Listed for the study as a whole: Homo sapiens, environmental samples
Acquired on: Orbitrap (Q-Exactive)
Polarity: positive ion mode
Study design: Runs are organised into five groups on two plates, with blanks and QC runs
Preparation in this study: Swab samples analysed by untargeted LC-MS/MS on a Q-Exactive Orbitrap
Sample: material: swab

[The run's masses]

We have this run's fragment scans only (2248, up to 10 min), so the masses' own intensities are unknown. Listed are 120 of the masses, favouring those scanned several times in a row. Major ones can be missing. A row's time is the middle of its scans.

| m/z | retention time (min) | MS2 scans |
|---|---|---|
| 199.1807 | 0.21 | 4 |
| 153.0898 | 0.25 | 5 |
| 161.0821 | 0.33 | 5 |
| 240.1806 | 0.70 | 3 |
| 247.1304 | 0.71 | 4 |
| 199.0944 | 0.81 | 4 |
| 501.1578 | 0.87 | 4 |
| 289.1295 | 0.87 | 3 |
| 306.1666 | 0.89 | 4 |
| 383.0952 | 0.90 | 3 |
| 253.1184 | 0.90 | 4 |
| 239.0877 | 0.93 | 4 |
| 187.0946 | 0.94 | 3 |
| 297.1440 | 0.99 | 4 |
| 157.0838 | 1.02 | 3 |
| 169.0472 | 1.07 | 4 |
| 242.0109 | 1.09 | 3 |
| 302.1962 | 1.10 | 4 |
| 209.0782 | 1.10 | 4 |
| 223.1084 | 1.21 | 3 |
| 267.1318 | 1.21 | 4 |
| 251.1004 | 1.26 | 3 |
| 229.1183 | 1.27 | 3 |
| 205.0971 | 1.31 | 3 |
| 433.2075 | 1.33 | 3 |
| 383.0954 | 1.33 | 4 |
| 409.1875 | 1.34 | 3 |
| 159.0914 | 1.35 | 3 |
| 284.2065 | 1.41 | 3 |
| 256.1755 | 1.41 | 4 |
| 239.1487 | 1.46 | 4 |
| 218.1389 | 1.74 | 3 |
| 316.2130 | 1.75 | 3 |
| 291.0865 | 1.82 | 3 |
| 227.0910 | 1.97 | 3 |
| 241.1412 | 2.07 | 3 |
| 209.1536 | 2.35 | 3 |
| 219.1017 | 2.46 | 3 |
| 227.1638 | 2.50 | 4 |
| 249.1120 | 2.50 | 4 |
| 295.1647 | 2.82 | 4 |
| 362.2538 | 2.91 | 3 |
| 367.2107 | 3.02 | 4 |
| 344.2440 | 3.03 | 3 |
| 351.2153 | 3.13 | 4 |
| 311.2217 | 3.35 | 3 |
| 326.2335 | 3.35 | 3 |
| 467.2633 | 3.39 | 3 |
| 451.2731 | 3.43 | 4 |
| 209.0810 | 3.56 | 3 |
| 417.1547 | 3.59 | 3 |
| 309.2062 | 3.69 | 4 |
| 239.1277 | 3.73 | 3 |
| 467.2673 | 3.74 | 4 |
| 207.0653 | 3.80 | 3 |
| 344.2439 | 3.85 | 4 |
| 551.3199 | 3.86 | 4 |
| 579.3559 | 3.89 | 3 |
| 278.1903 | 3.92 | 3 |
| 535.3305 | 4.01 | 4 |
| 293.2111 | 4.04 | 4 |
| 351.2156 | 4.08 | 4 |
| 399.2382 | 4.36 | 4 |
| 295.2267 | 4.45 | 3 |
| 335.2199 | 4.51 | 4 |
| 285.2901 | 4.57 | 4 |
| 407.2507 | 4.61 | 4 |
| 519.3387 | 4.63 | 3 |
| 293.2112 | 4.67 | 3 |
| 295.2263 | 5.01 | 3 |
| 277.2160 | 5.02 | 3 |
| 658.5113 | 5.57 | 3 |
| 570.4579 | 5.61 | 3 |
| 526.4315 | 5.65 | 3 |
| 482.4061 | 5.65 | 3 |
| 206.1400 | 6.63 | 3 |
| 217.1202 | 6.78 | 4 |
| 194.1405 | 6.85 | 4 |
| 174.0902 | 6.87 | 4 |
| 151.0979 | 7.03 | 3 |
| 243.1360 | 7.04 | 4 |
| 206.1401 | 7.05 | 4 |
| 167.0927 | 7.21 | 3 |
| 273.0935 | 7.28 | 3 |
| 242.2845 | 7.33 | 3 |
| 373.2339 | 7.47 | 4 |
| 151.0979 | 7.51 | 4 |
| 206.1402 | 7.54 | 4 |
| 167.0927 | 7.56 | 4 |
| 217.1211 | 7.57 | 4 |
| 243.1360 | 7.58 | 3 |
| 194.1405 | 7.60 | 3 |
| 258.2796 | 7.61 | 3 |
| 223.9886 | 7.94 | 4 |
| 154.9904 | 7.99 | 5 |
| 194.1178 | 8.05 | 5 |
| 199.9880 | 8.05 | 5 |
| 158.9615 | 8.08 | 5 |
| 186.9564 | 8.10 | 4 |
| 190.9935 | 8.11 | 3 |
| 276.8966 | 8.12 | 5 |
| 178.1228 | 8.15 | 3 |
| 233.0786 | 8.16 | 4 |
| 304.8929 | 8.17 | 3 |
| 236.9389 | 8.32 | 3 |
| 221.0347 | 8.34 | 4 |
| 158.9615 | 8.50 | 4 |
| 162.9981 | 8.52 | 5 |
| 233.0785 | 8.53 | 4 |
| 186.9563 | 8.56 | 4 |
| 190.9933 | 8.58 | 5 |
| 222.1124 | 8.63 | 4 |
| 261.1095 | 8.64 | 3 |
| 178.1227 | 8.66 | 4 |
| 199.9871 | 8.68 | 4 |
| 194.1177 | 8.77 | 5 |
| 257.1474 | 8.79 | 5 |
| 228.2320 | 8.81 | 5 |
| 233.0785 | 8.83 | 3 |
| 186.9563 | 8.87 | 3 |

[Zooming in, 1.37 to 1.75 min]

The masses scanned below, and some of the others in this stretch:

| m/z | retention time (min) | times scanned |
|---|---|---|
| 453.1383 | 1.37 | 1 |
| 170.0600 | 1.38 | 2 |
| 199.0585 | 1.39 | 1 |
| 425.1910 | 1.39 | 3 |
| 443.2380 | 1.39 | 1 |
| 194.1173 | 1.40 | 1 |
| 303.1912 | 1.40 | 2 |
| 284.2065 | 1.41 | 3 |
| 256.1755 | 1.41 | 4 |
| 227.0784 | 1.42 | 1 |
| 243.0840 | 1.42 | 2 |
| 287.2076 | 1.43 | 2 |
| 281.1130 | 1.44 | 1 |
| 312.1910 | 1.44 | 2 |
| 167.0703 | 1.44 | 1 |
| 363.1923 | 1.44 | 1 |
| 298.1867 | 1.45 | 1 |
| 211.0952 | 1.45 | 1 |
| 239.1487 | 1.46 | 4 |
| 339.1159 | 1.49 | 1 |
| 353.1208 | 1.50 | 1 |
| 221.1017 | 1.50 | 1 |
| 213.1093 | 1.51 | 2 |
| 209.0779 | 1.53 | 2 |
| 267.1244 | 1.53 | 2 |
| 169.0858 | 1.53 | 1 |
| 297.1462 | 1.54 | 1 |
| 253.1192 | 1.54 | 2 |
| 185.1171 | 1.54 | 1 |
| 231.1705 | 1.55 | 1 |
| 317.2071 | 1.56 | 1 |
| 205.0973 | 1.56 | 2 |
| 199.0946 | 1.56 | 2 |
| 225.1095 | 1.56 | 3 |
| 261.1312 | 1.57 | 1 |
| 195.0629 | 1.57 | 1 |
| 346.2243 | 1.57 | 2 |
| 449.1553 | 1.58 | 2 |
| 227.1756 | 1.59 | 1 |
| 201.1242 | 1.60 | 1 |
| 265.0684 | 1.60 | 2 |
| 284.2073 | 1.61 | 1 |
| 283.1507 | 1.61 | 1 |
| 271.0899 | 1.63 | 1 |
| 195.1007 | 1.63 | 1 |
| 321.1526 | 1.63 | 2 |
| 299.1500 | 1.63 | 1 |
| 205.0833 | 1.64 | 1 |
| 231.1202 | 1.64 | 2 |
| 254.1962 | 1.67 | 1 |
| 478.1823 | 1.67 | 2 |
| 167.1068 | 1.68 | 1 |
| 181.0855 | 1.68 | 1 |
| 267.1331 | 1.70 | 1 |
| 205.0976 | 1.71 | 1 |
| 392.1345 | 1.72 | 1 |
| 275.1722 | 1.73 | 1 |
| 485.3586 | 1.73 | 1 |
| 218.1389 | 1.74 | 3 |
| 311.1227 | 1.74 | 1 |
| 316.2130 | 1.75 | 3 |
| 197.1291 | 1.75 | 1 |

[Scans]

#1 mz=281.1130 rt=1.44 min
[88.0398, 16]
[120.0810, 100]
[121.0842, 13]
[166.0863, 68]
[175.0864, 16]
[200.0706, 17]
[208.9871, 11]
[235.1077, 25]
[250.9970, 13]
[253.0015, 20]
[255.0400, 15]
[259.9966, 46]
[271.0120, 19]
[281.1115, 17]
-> Tentatively Asp-Phe, NC(CC(=O)O)C(=O)NC(Cc1ccccc1)C(=O)O or a related isomer (C13H16N2O5, [M+H]+).
Assigned peaks: m/z 281.1115 C13H17N2O5+ (precursor); m/z 235.1077 C12H15N2O3+ (CH2O2 lost); m/z 200.0706 C12H10NO2+; m/z 175.0864 C10H11N2O+ (C3H6O4 lost); m/z 166.0863 C9H12NO2+ (C4H5NO3 lost); m/z 120.0810 C8H10N+ (C5H7NO5 lost); m/z 88.0398 C3H6NO2+ (C10H11NO3 lost)

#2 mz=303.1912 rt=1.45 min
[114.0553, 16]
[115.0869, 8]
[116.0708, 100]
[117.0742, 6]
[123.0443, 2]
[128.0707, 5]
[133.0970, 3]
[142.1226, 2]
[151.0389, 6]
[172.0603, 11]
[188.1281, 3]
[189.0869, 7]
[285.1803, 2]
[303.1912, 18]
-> Formula C14H26N2O5 ([M+H]+), rings plus double bonds: 3. No structure assigned.
Assigned peaks: m/z 303.1912 C14H27N2O5+ (precursor); m/z 189.0869 C7H13N2O4+ (C7H14O lost); m/z 172.0603 C7H10NO4+ (C7H17NO lost); m/z 151.0389 C8H7O3+; m/z 128.0707 C6H10NO2+ (C8H17NO3 lost); m/z 116.0708 C5H10NO2+ (C9H17NO3 lost); m/z 115.0869 C5H11N2O+ (C9H16O4 lost); m/z 114.0553 C5H8NO2+ (C9H19NO3 lost)

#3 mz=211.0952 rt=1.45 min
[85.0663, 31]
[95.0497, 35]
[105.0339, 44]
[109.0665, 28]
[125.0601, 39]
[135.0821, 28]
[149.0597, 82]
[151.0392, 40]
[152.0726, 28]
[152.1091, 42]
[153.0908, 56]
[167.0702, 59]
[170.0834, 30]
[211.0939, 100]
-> Fragments with one fitting formula: 125.0601 C7H9O2+, 95.0497 C6H7O+.

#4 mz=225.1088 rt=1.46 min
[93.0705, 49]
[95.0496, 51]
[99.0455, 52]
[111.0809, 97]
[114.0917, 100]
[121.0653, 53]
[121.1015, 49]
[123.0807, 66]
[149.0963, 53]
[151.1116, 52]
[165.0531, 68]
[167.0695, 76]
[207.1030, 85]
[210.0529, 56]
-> Fragments with one fitting formula: 111.0809 C7H11O+.

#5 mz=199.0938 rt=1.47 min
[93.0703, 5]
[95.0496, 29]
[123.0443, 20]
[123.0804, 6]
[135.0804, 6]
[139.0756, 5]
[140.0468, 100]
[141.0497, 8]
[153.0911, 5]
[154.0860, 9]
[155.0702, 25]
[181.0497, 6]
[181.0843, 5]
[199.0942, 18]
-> Best ion formula, uncertain: C8H16NaO4+. This ion alone may not settle the call. Some main peaks are unassigned, so the spectrum may be mixed.

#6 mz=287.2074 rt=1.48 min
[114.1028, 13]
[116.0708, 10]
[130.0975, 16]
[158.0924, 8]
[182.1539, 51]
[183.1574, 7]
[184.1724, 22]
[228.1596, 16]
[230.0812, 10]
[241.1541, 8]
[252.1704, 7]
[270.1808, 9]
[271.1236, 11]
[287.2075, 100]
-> Mass differences fit NH3 to 270.1808, H2O + NH3 to 252.1704. Fragments with one fitting formula: 158.0924 C6H12N3O2+, 130.0975 C5H12N3O+, 116.0708 C5H10NO2+, 114.1028 C5H12N3+.

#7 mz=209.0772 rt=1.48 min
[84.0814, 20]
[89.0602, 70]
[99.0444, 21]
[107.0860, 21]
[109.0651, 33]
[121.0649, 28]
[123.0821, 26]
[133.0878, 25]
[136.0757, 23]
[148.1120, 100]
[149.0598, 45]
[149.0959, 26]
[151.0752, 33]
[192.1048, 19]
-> Fragments with one fitting formula: 109.0651 C7H9O+, 107.0860 C8H11+, 99.0444 C5H7O2+, 89.0602 C4H9O2+.

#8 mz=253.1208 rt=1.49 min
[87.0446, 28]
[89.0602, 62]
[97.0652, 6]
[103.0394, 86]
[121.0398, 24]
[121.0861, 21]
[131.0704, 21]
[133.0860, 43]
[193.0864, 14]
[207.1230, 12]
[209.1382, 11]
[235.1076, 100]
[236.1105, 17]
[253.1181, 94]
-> Best ion formula, uncertain: C12H17N2O4+.
Assigned peaks: m/z 253.1181 C12H17N2O4+ (precursor); m/z 235.1076 C12H15N2O3+ (H2O lost); m/z 193.0864 C11H13O3+ (CH4N2O lost); m/z 133.0860 C6H13O3+ (C6H4N2O lost); m/z 131.0704 C6H11O3+ (C6H6N2O lost); m/z 121.0861 C5H13O3+ (C7H4N2O lost); m/z 121.0398 C6H5N2O+ (C6H12O3 lost); m/z 103.0394 C4H7O3+ (C8H10N2O lost); m/z 97.0652 C6H9O+ (C6H8N2O3 lost); m/z 89.0602 C4H9O2+ (C8H8N2O2 lost); m/z 87.0446 C4H7O2+ (C8H10N2O2 lost)

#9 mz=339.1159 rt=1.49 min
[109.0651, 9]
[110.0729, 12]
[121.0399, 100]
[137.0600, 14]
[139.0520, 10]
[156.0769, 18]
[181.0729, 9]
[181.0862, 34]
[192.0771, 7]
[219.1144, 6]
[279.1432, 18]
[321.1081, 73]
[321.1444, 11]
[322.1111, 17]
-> Fragments with one fitting formula: 156.0769 C6H10N3O2+, 109.0651 C7H9O+.

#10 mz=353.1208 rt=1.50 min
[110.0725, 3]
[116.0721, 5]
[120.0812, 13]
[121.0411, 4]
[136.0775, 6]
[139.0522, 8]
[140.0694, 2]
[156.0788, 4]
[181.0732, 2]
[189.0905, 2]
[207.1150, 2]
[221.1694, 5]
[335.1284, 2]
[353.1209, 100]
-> Fragments with one fitting formula: 120.0812 C8H10N+.

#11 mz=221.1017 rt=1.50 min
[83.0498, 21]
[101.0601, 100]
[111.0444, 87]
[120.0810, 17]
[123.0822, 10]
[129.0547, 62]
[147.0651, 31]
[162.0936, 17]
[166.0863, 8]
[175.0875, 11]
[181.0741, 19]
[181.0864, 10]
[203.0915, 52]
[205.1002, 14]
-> Candidate ion formulas, none certain: C9H17O6+ 0.93. Top candidate: [M+H]+ of C9H16O6. Under C9H17O6+: fragments: 203.0915 C9H15O5+, 147.0651 C6H11O4+, 129.0547 C6H9O3+, 111.0444 C6H7O2+, 101.0601 C5H9O2+, 83.0498 C5H7O+. Mass differences fit H2O to 203.0915.

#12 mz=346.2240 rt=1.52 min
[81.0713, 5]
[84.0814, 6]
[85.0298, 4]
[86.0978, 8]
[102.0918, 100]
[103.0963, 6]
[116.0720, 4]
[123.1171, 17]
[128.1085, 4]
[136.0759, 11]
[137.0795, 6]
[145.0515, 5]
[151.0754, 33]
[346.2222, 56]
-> Fragments with one fitting formula: 136.0759 C8H10NO+, 123.1171 C9H15+, 102.0918 C5H12NO+, 84.0814 C5H10N+.

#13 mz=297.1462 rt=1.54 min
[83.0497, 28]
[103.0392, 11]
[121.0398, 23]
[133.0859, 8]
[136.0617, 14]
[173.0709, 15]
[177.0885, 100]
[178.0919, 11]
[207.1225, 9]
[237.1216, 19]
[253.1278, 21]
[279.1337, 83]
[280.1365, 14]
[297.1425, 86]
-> Fragments with one fitting formula: 136.0617 C5H6N5+, 133.0859 C6H13O3+, 103.0392 C4H7O3+, 83.0497 C5H7O+.

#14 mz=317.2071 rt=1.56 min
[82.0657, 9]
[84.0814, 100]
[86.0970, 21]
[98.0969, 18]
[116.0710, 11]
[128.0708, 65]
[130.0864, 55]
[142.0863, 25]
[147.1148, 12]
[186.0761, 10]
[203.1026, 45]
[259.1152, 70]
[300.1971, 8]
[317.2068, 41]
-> Best ion formula, uncertain: C15H29N2O5+. This ion alone may not settle the call.
Assigned peaks: m/z 317.2068 C15H29N2O5+ (precursor); m/z 203.1026 C8H15N2O4+ (C7H14O lost); m/z 186.0761 C8H12NO4+ (C7H17NO lost); m/z 142.0863 C7H12NO2+ (C8H17NO3 lost); m/z 130.0864 C6H12NO2+ (C9H17NO3 lost); m/z 128.0708 C6H10NO2+ (C9H19NO3 lost); m/z 116.0710 C5H10NO2+; m/z 98.0969 C6H12N+; m/z 86.0970 C5H12N+; m/z 84.0814 C5H10N+; m/z 82.0657 C5H8N+

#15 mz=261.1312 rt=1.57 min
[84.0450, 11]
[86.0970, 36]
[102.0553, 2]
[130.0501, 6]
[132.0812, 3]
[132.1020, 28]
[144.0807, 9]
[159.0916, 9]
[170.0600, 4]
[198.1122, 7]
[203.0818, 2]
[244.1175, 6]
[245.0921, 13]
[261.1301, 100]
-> Fragments with one fitting formula: 132.1020 C6H14NO2+, 132.0812 C9H10N+, 102.0553 C4H8NO2+, 86.0970 C5H12N+, 84.0450 C4H6NO+.

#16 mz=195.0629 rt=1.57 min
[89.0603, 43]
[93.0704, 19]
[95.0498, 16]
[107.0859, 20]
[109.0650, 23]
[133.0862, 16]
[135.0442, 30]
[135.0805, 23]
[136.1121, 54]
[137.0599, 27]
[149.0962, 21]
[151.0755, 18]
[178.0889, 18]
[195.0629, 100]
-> Fragments with one fitting formula: 109.0650 C7H9O+, 95.0498 C6H7O+, 93.0704 C7H9+, 89.0603 C4H9O2+.

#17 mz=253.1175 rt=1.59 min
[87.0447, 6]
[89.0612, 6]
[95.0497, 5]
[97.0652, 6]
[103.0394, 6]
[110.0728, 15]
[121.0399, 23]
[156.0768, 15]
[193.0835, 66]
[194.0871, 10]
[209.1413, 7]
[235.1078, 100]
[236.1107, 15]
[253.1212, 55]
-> Mass differences fit H2O to 235.1078. Fragments with one fitting formula: 103.0394 C4H7O3+, 97.0652 C6H9O+, 95.0497 C6H7O+, 87.0447 C4H7O2+.

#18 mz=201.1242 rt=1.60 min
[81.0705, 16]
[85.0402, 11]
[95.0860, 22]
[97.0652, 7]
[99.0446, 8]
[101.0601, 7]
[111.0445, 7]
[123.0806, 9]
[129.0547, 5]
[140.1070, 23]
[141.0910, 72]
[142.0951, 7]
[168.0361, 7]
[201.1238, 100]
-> C9H17N2O3+; most likely C9H16N2O3 as [M+H]+. No structure assigned.
Assigned peaks: m/z 201.1238 C9H17N2O3+ (precursor); m/z 141.0910 C8H13O2+ (CH4N2O lost); m/z 140.1070 C8H14NO+ (CH3NO2 lost); m/z 129.0547 C6H9O3+ (C3H8N2 lost); m/z 123.0806 C8H11O+ (CH6N2O2 lost); m/z 111.0445 C6H7O2+ (C3H10N2O lost); m/z 101.0601 C5H9O2+ (C4H8N2O lost); m/z 99.0446 C5H7O2+ (C4H10N2O lost); m/z 97.0652 C6H9O+ (C3H8N2O2 lost); m/z 95.0860 C7H11+ (C2H6N2O3 lost); m/z 85.0402 C3H5N2O+ (C6H12O2 lost); m/z 81.0705 C6H9+ (C3H8N2O3 lost)

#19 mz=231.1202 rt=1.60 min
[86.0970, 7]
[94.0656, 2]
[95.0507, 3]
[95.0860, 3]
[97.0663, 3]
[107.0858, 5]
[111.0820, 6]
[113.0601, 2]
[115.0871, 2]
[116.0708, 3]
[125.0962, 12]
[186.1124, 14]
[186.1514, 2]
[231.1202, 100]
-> Fragments with one fitting formula: 115.0871 C5H11N2O+, 107.0858 C8H11+, 95.0860 C7H11+, 94.0656 C6H8N+.

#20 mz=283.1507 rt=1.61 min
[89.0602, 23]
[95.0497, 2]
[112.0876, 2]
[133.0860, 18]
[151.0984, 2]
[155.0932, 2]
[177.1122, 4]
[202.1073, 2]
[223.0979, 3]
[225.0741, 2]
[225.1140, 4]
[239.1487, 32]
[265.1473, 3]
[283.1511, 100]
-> Best ion formula, uncertain: C13H24NaO5+. This scan alone may not settle the call.
Assigned peaks: m/z 283.1511 C13H24NaO5+ (precursor); m/z 225.0741 C9H14NaO5+ (C4H10 lost); m/z 177.1122 C8H17O4+ (C5H7NaO lost); m/z 133.0860 C6H13O3+ (C7H11NaO2 lost); m/z 95.0497 C6H7O+; m/z 89.0602 C4H9O2+ (C9H15NaO3 lost)

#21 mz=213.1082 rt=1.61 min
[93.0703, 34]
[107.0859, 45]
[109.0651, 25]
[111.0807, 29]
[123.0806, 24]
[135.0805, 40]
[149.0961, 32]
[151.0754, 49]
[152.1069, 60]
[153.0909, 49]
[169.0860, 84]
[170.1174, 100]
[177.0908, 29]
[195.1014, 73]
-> Unassigned.

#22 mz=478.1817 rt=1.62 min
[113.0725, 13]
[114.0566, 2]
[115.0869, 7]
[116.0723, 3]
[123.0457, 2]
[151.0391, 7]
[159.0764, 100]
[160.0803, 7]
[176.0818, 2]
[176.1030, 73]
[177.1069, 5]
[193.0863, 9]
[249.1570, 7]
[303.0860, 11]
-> Fragments with one fitting formula: 159.0764 C6H11N2O3+, 115.0869 C5H11N2O+.

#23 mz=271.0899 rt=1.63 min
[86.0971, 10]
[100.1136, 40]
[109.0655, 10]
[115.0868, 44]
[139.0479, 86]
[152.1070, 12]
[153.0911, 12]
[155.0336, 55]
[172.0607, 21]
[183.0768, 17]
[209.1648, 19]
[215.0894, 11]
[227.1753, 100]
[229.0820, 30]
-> Mass differences fit C5H8O4 to 139.0479. Fragments with one fitting formula: 115.0868 C5H11N2O+, 86.0971 C5H12N+.

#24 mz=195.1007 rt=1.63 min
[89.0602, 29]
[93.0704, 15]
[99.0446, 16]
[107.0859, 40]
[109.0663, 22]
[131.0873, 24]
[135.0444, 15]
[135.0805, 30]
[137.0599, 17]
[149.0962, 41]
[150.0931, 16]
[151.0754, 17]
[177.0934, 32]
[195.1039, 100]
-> Mass differences fit CH2O2 to 149.0962, C2H4O2 to 135.0805. Fragments with one fitting formula: 149.0962 C10H13O+, 135.0805 C9H11O+, 107.0859 C8H11+, 99.0446 C5H7O2+, 93.0704 C7H9+, 89.0602 C4H9O2+.

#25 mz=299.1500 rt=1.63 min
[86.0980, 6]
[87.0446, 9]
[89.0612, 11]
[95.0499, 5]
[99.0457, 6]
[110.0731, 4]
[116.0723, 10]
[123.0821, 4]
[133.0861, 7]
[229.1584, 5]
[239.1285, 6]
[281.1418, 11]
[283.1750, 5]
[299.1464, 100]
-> Mass differences fit C2H4O2 to 239.1285. Fragments with one fitting formula: 133.0861 C6H13O3+, 95.0499 C6H7O+, 87.0446 C4H7O2+.

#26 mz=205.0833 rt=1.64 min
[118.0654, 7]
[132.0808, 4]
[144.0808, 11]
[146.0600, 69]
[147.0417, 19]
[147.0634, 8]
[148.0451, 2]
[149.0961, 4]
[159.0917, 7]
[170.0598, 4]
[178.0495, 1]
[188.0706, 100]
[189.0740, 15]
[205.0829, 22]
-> Best ion formula, uncertain: C10H14NaO3+. Some main peaks are unassigned, so the spectrum may be mixed.

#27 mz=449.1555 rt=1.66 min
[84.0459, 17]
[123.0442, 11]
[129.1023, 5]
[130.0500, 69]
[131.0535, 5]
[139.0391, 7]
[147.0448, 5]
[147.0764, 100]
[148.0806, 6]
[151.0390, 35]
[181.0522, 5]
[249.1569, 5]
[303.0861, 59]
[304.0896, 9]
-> C21H25N2O9+; most likely C21H24N2O9 as [M+H]+. No structure assigned.
Assigned peaks: m/z 303.0861 C16H15O6+ (C5H10N2O3 lost); m/z 151.0390 C8H7O3+; m/z 147.0764 C5H11N2O3+; m/z 147.0448 C9H7O2+; m/z 139.0391 C7H7O3+; m/z 130.0500 C5H8NO3+; m/z 129.1023 C6H13N2O+; m/z 123.0442 C7H7O2+
Structure candidates for C21H24N2O9 [M+H]+, most likely first: NC(=O)CCC(NCc1c(O)cc(O)c2c1OC(c1ccc(O)c(O)c1)C(O)C2)C(=O)O (in silico): 15%; other: 85%

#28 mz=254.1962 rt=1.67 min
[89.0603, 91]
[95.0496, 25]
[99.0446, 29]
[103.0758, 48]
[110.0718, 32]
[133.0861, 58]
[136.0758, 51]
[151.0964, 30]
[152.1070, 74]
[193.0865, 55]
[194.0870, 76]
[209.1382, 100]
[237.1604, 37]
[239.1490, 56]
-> Best ion formula, uncertain: C11H28NO5+. This scan alone may not settle the call.

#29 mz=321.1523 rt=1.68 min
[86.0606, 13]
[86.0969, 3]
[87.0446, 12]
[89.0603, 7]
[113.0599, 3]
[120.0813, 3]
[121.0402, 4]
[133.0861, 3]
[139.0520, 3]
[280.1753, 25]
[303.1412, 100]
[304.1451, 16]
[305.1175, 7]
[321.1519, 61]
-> Best ion formula, uncertain: C12H26NaO8+. This ion alone may not settle the call.
Assigned peaks: m/z 321.1519 C12H26NaO8+ (precursor); m/z 303.1412 C12H24NaO7+ (H2O lost); m/z 89.0603 C4H9O2+; m/z 87.0446 C4H7O2+

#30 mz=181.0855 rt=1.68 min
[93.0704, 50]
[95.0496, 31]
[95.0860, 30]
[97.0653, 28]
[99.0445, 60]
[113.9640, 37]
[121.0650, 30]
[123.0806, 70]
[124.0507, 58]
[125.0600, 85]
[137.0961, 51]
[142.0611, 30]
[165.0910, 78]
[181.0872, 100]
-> Mass differences fit CO2 to 137.0961, C2H4O2 to 121.0650, C3H2O3 to 95.0860. Fragments with one fitting formula: 142.0611 C5H8N3O2+, 137.0961 C9H13O+, 125.0600 C7H9O2+, 124.0507 C5H6N3O+, 123.0806 C8H11O+, 121.0650 C8H9O+, 99.0445 C5H7O2+, 97.0653 C6H9O+, 95.0860 C7H11+, 95.0496 C6H7O+, 93.0704 C7H9+.

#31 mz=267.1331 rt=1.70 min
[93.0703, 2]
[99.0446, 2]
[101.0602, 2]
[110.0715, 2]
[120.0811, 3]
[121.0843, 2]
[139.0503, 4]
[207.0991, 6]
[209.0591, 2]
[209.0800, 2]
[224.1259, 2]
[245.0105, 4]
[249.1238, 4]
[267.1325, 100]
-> Mass differences fit H2O to 249.1238. Fragments with one fitting formula: 139.0503 C6H7N2O2+, 120.0811 C8H10N+, 110.0715 C5H8N3+, 101.0602 C5H9O2+, 99.0446 C5H7O2+, 93.0703 C7H9+.

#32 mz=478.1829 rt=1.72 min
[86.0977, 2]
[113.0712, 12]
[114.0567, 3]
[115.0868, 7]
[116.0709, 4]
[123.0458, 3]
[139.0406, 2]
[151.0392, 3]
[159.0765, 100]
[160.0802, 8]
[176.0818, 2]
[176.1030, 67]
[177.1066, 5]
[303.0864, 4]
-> Candidate ion formulas, none certain: C23H32N3O4S2+ 0.36. Fragments with one fitting formula: 159.0765 C6H11N2O3+, 115.0868 C5H11N2O+, 113.0712 C5H9N2O+.

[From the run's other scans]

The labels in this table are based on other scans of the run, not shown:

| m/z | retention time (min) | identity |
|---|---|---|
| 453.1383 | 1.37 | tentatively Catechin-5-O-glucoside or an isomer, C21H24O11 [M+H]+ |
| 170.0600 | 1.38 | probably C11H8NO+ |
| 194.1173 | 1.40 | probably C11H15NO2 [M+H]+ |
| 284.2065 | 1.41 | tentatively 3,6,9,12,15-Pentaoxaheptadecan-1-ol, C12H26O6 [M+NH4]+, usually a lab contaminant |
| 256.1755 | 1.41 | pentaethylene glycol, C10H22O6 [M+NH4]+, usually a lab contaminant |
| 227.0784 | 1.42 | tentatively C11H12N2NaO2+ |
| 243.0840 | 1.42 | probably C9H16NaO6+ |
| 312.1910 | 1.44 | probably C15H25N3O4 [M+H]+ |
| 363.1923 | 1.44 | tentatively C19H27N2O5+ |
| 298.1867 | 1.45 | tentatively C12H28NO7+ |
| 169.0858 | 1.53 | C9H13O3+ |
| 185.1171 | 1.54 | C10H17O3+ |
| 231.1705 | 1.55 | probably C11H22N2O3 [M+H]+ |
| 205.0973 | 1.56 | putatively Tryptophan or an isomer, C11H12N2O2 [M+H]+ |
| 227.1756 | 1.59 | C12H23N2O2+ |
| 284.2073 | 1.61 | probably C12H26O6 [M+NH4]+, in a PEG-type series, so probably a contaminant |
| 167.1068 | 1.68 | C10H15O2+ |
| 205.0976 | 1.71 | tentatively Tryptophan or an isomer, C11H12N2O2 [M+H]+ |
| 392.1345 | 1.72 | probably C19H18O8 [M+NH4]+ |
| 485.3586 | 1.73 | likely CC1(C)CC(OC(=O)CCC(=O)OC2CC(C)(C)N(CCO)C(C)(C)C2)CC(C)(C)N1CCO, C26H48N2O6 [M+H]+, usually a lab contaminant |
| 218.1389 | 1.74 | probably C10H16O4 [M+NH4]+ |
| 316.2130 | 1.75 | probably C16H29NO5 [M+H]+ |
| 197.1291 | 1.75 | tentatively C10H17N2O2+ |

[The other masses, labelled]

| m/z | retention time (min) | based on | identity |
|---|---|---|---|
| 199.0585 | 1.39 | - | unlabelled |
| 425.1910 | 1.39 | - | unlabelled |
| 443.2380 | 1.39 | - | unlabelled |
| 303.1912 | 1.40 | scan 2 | probably C14H26N2O5 [M+H]+ |
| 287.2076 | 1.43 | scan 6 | unlabelled |
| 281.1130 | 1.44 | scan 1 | tentatively Asp-Phe or an isomer, C13H16N2O5 [M+H]+ |
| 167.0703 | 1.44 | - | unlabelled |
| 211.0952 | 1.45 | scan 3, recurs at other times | unlabelled (perhaps background, or a peak's tail) |
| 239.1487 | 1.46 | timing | probably [M+H]+ of the molecule that gives 256.1755 (pentaethylene glycol), usually a lab contaminant |
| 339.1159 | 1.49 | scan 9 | unlabelled |
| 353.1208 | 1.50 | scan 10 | unlabelled |
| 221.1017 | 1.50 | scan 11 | unlabelled |
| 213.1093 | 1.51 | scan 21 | unlabelled |
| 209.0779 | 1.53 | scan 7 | unlabelled |
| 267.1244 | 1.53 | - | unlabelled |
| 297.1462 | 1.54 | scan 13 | unlabelled |
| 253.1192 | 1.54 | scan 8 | tentatively C12H17N2O4+ |
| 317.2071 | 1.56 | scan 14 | tentatively C15H29N2O5+ |
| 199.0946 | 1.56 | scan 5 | tentatively C8H16NaO4+ (the spectrum may be mixed) |
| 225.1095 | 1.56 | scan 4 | unlabelled |
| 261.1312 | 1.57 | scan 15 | unlabelled |
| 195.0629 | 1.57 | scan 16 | unlabelled |
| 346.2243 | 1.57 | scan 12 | unlabelled |
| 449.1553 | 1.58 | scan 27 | probably C21H24N2O9 [M+H]+ |
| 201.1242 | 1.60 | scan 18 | probably C9H16N2O3 [M+H]+ |
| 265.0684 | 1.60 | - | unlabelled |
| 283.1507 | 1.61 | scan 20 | tentatively C13H24NaO5+ |
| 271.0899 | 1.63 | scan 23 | unlabelled |
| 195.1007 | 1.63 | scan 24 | unlabelled |
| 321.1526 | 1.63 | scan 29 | tentatively C12H26NaO8+ |
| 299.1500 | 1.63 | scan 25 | unlabelled |
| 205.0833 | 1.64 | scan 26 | tentatively C10H14NaO3+ (the spectrum may be mixed) |
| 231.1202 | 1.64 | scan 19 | unlabelled |
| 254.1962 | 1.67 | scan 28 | tentatively C11H28NO5+ |
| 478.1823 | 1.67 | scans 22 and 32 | unlabelled |
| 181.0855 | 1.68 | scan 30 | unlabelled |
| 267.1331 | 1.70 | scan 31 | unlabelled |
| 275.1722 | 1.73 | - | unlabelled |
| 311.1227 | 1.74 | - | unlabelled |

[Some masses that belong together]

- At 1.41 min, 2 masses probably come from one molecule, pentaethylene glycol (C10H22O6), usually a lab contaminant: 256.1755 [M+NH4]+ and 239.1487 [M+H]+.